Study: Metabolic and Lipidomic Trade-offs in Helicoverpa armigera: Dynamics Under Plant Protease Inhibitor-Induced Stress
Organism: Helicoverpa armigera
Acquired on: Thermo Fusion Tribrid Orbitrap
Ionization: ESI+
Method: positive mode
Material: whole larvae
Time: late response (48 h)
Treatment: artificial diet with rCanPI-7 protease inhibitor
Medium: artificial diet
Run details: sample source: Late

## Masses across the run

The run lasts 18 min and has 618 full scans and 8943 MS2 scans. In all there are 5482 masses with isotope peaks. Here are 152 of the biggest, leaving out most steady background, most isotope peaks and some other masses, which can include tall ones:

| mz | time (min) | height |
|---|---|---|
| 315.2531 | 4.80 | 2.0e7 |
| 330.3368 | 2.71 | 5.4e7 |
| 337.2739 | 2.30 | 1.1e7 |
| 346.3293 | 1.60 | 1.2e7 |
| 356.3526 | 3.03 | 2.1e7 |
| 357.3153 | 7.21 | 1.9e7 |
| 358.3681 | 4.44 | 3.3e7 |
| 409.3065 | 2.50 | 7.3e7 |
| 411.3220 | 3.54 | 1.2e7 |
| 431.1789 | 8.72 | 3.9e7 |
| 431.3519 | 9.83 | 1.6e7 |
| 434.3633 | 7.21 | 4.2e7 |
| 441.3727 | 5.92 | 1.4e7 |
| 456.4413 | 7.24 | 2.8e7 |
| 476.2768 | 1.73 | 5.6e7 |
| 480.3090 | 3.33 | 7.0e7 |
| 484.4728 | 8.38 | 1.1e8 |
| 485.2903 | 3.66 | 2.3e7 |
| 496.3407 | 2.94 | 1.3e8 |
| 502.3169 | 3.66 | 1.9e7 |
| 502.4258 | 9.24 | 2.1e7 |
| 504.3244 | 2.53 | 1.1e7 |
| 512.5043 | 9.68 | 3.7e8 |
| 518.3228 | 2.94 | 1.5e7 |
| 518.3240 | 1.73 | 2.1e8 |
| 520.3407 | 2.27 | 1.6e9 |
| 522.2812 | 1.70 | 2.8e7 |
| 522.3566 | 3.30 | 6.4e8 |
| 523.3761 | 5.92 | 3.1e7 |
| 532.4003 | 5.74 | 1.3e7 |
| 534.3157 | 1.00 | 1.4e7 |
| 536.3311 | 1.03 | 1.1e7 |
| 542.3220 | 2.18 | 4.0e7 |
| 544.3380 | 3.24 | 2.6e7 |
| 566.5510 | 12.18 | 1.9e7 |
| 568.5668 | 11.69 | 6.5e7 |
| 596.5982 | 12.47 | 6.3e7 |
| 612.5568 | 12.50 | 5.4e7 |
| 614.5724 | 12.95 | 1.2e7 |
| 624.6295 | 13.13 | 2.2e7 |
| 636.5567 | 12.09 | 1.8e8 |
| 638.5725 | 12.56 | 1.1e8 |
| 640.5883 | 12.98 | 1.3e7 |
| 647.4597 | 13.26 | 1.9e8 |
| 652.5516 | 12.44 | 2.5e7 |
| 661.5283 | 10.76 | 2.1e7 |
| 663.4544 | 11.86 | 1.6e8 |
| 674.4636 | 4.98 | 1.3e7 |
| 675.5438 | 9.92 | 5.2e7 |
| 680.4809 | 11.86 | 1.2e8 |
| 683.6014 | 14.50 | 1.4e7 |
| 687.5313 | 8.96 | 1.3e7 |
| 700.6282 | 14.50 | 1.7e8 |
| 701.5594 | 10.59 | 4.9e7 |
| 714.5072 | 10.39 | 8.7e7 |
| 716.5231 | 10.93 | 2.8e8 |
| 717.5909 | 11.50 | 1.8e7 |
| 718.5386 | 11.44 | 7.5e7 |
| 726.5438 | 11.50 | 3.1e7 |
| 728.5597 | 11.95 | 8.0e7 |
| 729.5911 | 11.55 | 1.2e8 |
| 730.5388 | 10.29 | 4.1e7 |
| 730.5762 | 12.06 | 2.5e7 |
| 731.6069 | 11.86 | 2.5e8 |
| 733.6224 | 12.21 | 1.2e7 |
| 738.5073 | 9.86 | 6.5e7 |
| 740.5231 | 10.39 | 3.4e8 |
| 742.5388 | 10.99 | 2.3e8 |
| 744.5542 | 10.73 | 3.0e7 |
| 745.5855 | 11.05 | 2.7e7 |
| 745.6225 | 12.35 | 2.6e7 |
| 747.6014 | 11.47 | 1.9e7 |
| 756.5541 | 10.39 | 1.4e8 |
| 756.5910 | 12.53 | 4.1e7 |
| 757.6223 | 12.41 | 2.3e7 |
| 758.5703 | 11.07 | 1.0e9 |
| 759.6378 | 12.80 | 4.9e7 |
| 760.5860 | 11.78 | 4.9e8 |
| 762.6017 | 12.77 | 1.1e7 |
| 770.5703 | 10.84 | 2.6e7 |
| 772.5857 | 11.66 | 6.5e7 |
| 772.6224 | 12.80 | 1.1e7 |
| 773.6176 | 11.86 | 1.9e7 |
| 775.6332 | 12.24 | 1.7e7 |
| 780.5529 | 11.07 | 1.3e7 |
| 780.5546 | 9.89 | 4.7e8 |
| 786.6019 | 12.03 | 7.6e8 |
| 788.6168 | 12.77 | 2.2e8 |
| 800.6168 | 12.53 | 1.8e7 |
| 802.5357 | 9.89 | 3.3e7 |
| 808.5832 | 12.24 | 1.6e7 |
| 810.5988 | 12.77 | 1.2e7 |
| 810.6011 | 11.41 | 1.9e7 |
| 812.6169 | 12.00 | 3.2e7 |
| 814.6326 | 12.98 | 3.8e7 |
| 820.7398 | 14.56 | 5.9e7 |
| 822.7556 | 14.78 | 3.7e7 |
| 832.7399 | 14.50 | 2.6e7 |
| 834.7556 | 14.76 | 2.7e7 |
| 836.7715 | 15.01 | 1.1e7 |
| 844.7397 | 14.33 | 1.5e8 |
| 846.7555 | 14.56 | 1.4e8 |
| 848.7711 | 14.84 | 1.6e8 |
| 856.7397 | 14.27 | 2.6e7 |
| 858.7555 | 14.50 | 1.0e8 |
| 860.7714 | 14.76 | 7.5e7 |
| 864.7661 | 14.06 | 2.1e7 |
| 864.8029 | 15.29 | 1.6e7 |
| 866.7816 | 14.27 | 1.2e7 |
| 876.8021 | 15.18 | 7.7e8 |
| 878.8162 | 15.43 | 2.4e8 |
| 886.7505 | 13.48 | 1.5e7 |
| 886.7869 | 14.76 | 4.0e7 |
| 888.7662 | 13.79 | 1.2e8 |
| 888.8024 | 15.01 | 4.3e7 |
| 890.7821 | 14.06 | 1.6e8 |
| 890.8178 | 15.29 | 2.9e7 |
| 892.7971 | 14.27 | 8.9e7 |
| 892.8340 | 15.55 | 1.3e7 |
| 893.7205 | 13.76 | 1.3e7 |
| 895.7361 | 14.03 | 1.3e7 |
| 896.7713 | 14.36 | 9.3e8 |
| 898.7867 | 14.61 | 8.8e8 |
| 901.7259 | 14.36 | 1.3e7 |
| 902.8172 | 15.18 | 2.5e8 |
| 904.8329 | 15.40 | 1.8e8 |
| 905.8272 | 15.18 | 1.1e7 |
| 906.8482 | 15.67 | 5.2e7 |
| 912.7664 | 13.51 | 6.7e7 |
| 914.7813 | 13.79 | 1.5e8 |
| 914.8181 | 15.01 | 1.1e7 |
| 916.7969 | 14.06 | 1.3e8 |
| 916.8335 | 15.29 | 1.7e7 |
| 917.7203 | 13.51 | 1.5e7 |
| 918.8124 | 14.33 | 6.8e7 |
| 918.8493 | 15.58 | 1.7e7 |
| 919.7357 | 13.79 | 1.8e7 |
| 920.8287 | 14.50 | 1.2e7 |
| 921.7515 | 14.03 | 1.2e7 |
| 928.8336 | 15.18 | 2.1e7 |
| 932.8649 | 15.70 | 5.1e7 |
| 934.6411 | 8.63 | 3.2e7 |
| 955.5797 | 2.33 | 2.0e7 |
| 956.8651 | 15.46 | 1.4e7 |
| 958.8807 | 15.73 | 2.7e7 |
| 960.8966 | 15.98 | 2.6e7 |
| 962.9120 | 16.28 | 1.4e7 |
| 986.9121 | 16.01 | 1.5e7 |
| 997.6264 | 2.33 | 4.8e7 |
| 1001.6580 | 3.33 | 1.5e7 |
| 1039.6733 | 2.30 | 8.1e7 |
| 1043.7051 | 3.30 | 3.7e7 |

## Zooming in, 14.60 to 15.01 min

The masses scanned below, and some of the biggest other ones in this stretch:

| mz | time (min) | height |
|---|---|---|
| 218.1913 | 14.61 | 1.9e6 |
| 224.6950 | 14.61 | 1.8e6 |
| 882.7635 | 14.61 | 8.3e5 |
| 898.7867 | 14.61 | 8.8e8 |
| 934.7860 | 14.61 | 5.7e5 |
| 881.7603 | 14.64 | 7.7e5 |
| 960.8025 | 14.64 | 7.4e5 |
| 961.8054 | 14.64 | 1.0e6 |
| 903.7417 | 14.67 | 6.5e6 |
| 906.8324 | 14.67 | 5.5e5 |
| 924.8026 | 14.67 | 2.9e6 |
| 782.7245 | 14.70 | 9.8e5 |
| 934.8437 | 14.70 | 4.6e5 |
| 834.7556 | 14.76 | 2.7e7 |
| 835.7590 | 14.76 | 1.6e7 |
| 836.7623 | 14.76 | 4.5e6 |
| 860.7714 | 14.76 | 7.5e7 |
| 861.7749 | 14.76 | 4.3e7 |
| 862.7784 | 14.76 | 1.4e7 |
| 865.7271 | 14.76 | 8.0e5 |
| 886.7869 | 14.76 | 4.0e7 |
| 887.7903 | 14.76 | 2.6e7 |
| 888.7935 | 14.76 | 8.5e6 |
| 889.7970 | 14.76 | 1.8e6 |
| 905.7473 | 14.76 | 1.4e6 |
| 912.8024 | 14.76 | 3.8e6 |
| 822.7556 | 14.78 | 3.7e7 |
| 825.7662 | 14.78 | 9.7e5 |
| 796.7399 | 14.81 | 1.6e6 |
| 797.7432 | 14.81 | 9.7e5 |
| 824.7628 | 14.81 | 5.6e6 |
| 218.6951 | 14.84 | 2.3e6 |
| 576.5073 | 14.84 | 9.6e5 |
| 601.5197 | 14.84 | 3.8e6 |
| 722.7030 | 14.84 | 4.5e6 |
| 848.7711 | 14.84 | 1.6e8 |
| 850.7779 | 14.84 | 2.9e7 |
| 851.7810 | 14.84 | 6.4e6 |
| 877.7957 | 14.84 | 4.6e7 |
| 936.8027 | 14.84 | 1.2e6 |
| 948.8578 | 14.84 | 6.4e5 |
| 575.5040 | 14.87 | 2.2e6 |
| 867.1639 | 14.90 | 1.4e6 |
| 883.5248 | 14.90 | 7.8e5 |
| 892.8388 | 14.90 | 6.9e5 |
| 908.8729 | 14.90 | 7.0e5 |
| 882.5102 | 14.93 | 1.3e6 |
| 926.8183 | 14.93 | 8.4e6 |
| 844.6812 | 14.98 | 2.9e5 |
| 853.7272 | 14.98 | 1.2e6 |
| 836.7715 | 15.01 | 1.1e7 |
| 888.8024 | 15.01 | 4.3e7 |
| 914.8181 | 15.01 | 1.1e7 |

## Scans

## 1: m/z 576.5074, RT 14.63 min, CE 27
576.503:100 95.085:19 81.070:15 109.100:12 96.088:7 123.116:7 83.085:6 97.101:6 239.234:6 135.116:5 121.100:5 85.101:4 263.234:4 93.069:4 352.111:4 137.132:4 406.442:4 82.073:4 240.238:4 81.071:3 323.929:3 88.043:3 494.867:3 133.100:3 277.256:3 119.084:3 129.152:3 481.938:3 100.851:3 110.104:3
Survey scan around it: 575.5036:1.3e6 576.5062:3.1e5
Tentative composition C37H67O4+.

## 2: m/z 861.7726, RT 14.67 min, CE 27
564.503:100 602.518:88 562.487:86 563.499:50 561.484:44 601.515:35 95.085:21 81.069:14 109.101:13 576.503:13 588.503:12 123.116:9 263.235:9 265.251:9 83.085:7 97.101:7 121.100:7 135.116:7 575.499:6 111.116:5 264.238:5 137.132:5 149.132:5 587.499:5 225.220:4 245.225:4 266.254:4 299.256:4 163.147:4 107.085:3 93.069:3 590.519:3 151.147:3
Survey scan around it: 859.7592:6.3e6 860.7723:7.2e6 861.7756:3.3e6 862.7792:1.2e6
Composition C54H102NO6+; not identified further. The selected precursor is its M+1 isotope peak.

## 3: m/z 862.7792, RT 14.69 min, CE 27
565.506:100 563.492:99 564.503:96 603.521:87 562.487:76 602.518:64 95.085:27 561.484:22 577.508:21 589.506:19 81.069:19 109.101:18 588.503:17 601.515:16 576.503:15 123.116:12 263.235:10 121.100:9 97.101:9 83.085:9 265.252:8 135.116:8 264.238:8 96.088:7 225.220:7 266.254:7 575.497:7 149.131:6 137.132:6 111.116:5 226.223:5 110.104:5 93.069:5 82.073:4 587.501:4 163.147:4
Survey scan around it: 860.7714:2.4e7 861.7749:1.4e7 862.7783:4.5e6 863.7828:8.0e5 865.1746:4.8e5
Tentative composition C54H102NO6+. The selected precursor is its M+2 isotope peak.

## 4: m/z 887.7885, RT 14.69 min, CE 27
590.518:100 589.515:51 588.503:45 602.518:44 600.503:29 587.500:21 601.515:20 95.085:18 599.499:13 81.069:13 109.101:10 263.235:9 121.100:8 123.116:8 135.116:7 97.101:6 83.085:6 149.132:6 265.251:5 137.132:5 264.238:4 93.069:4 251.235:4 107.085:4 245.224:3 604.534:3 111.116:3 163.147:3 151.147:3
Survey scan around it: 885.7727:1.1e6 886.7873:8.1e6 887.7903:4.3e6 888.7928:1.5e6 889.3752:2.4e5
Composition C56H104NO6+; not identified further. The selected precursor is its M+1 isotope peak.

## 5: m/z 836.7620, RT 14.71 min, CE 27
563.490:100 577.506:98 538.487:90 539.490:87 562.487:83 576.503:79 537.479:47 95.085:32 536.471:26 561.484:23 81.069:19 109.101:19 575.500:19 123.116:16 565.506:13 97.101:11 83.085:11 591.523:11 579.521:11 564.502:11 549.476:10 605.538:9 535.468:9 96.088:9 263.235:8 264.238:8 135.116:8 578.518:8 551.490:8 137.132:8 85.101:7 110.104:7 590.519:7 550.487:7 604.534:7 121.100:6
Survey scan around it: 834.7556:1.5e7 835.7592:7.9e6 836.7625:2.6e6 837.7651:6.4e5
Composition C52H100NO6+; not identified further. The selected precursor is its M+2 isotope peak.

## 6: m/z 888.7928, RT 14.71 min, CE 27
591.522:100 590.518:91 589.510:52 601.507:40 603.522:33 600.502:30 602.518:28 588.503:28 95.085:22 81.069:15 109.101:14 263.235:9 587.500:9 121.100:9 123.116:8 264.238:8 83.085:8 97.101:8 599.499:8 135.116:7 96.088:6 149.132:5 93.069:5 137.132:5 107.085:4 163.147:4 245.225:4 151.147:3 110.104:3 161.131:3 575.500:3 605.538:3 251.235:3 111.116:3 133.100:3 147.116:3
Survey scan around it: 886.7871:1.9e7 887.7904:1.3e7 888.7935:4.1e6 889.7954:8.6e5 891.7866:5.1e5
Composition C56H104NO6+; not identified further. The selected precursor is its M+2 isotope peak.

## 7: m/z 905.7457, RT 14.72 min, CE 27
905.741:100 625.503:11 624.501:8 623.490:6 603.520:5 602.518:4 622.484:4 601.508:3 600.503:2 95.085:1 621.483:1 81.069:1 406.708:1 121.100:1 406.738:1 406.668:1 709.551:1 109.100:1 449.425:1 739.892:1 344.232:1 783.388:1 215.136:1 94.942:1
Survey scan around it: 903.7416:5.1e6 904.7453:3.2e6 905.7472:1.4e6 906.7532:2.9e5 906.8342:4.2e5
Tentative composition C57H100NaO6+. The selected precursor is its M+2 isotope peak.

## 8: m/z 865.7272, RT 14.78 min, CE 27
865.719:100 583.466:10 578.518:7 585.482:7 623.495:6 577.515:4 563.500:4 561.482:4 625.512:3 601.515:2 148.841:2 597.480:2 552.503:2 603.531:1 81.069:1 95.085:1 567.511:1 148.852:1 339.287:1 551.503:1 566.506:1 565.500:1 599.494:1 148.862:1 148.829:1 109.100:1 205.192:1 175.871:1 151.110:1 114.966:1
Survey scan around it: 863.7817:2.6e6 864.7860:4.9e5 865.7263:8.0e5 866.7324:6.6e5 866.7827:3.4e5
C54H98NaO6+; most likely C54H98O6 as [M+Na]+. No structure assigned. Confidence 0.84.
Peak assignments: 865.719 C54H98NaO6+ precursor; 625.512 C39H70NaO4+; 623.495 C39H68NaO4+; 597.480 C37H66NaO4+; 583.466 C36H64NaO4+; 567.511 C39H67O2+; 563.500 C36H67O4+; 561.482 C34H66NaO4+; 339.287 C21H39O3+; 151.110 C10H15O+; 109.100 C8H13+; 95.085 C7H11+; 81.069 C6H9+

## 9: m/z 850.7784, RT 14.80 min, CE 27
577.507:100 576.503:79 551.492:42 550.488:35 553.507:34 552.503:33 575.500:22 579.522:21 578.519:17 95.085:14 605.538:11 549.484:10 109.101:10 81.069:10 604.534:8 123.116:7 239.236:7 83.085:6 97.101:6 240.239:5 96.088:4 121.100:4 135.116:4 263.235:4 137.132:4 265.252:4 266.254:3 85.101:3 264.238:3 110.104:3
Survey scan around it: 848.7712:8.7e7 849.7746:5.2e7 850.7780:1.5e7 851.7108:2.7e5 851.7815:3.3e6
Composition C53H102NO6+; not identified further. The selected precursor is its M+2 isotope peak.

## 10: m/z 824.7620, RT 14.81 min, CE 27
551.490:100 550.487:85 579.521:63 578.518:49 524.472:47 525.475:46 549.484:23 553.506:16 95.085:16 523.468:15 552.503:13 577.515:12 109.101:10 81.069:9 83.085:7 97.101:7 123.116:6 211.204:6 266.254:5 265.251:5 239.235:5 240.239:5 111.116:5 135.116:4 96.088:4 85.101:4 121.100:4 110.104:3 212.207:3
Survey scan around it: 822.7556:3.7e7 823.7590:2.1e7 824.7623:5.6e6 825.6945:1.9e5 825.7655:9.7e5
Composition C51H100NO6+; not identified further. The selected precursor is its M+2 isotope peak.

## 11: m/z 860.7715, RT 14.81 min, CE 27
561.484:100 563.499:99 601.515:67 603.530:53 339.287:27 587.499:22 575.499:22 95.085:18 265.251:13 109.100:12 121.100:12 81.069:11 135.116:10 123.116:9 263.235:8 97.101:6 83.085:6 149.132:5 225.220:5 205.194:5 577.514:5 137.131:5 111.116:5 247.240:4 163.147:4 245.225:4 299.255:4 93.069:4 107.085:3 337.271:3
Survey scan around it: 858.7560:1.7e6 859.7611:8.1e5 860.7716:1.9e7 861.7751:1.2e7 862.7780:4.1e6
Comes out with scan 8, and the two masses fit one molecule, C54H98O6, as [M+Na]+ there and [M+NH4]+ here. Lipid: TG 51:3 (C54H98O6, [M+NH4]+).
Peak assignments: 603.530 C39H71O4+; 601.515 C39H69O4+; 587.499 C38H67O4+; 577.514 C37H69O4+; 575.499 C37H67O4+; 563.499 C36H67O4+; 561.484 C36H65O4+; 339.287 C21H39O3+; 265.251 C18H33O+; 263.235 C18H31O+; 247.240 C18H31+; 225.220 C15H29O+; 205.194 C15H25+; 163.147 C12H19+; 149.132 C11H17+; 137.131 C10H17+; 135.116 C10H15+; 123.116 C9H15+; 121.100 C9H13+; 111.116 C8H15+; 109.100 C8H13+; 97.101 C7H13+; 95.085 C7H11+; 83.085 C6H11+; 81.069 C6H9+

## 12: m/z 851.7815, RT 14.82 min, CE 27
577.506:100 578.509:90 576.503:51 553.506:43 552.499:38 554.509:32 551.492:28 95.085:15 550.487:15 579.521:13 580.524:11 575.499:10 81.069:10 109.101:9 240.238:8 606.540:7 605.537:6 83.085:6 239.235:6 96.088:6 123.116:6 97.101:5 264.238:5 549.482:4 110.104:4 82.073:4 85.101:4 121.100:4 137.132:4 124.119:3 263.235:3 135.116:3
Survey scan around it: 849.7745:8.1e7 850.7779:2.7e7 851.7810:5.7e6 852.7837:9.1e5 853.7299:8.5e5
Tentative composition C52H103N2O6+. Another ion of the same compound would help confirm this.

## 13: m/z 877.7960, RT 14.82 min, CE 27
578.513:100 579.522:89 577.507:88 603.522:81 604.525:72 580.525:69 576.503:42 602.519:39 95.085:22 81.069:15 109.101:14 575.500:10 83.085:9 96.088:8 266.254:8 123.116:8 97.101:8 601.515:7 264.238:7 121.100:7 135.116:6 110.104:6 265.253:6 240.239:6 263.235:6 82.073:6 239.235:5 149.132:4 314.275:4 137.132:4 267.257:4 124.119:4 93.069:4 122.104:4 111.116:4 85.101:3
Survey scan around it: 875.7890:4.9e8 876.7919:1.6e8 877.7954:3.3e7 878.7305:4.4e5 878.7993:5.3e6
Composition C54H105N2O6+; not identified further. Another ion of the same compound would help confirm this.

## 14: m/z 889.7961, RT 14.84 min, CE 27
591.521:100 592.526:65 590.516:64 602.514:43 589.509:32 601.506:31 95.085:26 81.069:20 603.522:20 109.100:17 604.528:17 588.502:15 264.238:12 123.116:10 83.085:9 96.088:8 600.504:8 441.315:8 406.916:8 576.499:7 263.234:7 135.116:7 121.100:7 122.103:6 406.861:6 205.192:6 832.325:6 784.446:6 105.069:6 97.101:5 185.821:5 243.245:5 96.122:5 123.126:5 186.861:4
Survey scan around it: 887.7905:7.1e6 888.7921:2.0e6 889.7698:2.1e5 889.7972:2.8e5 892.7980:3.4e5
Tentative composition C55H105N2O6+. Another ion of the same compound would help confirm this.

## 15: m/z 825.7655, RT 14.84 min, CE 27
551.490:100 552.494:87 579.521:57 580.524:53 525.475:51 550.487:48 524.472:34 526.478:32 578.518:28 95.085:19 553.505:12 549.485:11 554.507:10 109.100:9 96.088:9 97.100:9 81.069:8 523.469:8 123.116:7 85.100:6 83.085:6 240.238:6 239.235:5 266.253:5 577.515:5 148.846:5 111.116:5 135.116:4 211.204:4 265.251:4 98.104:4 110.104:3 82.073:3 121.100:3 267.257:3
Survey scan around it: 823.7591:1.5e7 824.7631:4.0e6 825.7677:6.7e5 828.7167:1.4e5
Small ions: 123.116 C9H15+, 109.100 C8H13+, 97.100 C7H13+, 95.085 C7H11+, 85.100 C6H13+, 83.085 C6H11+, 81.069 C6H9+.

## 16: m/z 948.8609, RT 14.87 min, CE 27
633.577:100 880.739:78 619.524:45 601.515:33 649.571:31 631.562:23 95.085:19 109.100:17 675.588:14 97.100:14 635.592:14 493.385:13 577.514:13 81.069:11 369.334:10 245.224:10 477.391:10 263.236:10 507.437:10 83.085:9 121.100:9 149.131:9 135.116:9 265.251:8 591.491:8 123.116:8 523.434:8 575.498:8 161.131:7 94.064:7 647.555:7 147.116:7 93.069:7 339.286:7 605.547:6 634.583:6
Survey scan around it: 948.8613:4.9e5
C59H114NO7+; most likely C59H110O7 as [M+NH4]+. No structure assigned. Confidence 0.90.
Peak assignments: 675.588 C43H79O5+; 649.571 C41H77O5+; 647.555 C41H75O5+; 635.592 C41H79O4+; 633.577 C41H77O4+; 631.562 C41H75O4+; 619.524 C39H71O5+; 605.547 C39H73O4+; 577.514 C37H69O4+; 575.498 C37H67O4+; 523.434 C32H59O5+; 507.437 C32H59O4+; 493.385 C30H53O5+; 477.391 C30H53O4+; 369.334 C23H45O3+; 339.286 C21H39O3+; 265.251 C18H33O+; 263.236 C18H31O+; 245.224 C18H29+; 161.131 C12H17+; 149.131 C11H17+; 147.116 C11H15+; 135.116 C10H15+; 123.116 C9H15+; 121.100 C9H13+; 109.100 C8H13+; 97.100 C7H13+; 95.085 C7H11+; 93.069 C7H9+; 83.085 C6H11+; 81.069 C6H9+

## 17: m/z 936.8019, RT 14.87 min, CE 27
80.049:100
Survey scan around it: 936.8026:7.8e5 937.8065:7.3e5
Tentative composition C60H106NO6+. A better scan would help confirm this. Confidence 0.70.

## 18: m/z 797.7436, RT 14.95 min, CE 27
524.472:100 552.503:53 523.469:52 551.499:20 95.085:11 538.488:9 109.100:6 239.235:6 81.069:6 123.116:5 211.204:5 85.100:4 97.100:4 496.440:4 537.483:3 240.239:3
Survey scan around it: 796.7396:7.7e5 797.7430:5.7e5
Tentative composition C49H98NO6+. The selected precursor is its M+1 isotope peak.

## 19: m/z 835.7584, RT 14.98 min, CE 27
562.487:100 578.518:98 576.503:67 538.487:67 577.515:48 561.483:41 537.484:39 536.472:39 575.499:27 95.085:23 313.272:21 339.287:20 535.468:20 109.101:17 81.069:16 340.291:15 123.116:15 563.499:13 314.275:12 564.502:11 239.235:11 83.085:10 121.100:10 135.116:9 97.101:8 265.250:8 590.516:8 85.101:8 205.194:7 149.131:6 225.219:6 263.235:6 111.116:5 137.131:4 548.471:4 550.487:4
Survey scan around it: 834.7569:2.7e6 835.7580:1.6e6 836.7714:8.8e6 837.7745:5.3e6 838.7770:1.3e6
Composition C52H100NO6+; not identified further. The selected precursor is its M+1 isotope peak.

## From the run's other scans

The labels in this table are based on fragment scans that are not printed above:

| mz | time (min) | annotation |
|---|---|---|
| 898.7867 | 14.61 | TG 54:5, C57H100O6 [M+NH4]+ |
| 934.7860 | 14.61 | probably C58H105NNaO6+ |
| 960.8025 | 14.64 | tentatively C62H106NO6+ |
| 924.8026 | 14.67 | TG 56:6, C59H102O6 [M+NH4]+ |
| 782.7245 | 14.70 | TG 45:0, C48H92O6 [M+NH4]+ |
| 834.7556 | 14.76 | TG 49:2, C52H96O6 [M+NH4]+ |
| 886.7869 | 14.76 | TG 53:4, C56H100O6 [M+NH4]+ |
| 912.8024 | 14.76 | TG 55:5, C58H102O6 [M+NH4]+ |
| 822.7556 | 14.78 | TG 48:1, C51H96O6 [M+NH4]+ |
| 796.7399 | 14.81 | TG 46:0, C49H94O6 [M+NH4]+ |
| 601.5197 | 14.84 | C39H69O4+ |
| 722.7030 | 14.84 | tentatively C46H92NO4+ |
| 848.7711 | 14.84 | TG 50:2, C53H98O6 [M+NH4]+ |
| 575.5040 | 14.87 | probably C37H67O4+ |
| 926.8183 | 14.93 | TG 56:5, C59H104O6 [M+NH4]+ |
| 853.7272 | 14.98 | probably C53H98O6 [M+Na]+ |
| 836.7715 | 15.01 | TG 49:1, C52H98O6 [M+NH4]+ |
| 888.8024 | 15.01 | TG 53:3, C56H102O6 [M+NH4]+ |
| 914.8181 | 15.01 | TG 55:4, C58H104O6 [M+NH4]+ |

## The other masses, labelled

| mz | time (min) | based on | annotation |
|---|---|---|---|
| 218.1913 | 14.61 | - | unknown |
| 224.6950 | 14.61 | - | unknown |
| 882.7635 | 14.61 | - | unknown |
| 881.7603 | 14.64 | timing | probably [M+H]+ of the molecule that gives 898.7867 (TG 54:5) |
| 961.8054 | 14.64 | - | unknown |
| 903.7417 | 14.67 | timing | probably [M+Na]+ of the molecule that gives 898.7867 (TG 54:5) |
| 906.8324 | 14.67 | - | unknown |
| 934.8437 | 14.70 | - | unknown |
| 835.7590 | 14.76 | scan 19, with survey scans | probably an isotope peak of 834.7556 |
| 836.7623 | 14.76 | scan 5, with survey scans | probably an isotope peak of 834.7556 |
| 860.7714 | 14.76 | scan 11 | TG 51:3, C54H98O6 [M+NH4]+ |
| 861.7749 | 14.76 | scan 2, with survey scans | probably an isotope peak of 860.7714 |
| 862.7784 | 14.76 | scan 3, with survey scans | probably an isotope peak of 860.7714 |
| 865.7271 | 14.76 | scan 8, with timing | probably [M+Na]+ of the molecule that gives 860.7714 (TG 51:3) |
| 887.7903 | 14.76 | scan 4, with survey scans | probably an isotope peak of 886.7869 |
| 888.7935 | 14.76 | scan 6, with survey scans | probably an isotope peak of 886.7869 |
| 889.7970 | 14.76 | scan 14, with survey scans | probably an isotope peak of 886.7869, and not the ion that its scan alone suggests |
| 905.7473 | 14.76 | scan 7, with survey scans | probably an isotope peak of 903.7417 |
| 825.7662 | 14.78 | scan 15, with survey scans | probably an isotope peak of 822.7556 |
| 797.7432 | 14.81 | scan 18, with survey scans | probably an isotope peak of 796.7399 |
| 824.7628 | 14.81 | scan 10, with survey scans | probably an isotope peak of 822.7556 |
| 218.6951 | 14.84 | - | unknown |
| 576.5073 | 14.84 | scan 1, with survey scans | probably an isotope peak of 575.5040 |
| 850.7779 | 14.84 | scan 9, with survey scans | probably an isotope peak of 848.7711 |
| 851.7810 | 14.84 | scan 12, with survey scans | probably an isotope peak of 848.7711, and not the ion that its scan alone suggests |
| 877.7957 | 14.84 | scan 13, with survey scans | probably an isotope peak of 874.7869, and not the ion that its scan alone suggests |
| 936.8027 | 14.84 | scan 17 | tentatively C60H106NO6+ |
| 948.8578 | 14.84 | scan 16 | probably C59H110O7 [M+NH4]+ |
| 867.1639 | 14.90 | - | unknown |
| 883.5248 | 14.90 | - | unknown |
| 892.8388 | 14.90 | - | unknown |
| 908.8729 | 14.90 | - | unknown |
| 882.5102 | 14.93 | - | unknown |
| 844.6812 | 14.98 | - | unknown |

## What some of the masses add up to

- At 14.61 min, 3 masses probably come from one molecule, TG 54:5 (C57H100O6): 898.7867 [M+NH4]+, 881.7603 [M+H]+ and 903.7417 [M+Na]+.
- At 14.76 min, 2 masses probably come from one molecule, TG 51:3 (C54H98O6): 860.7714 [M+NH4]+ and 865.7271 [M+Na]+.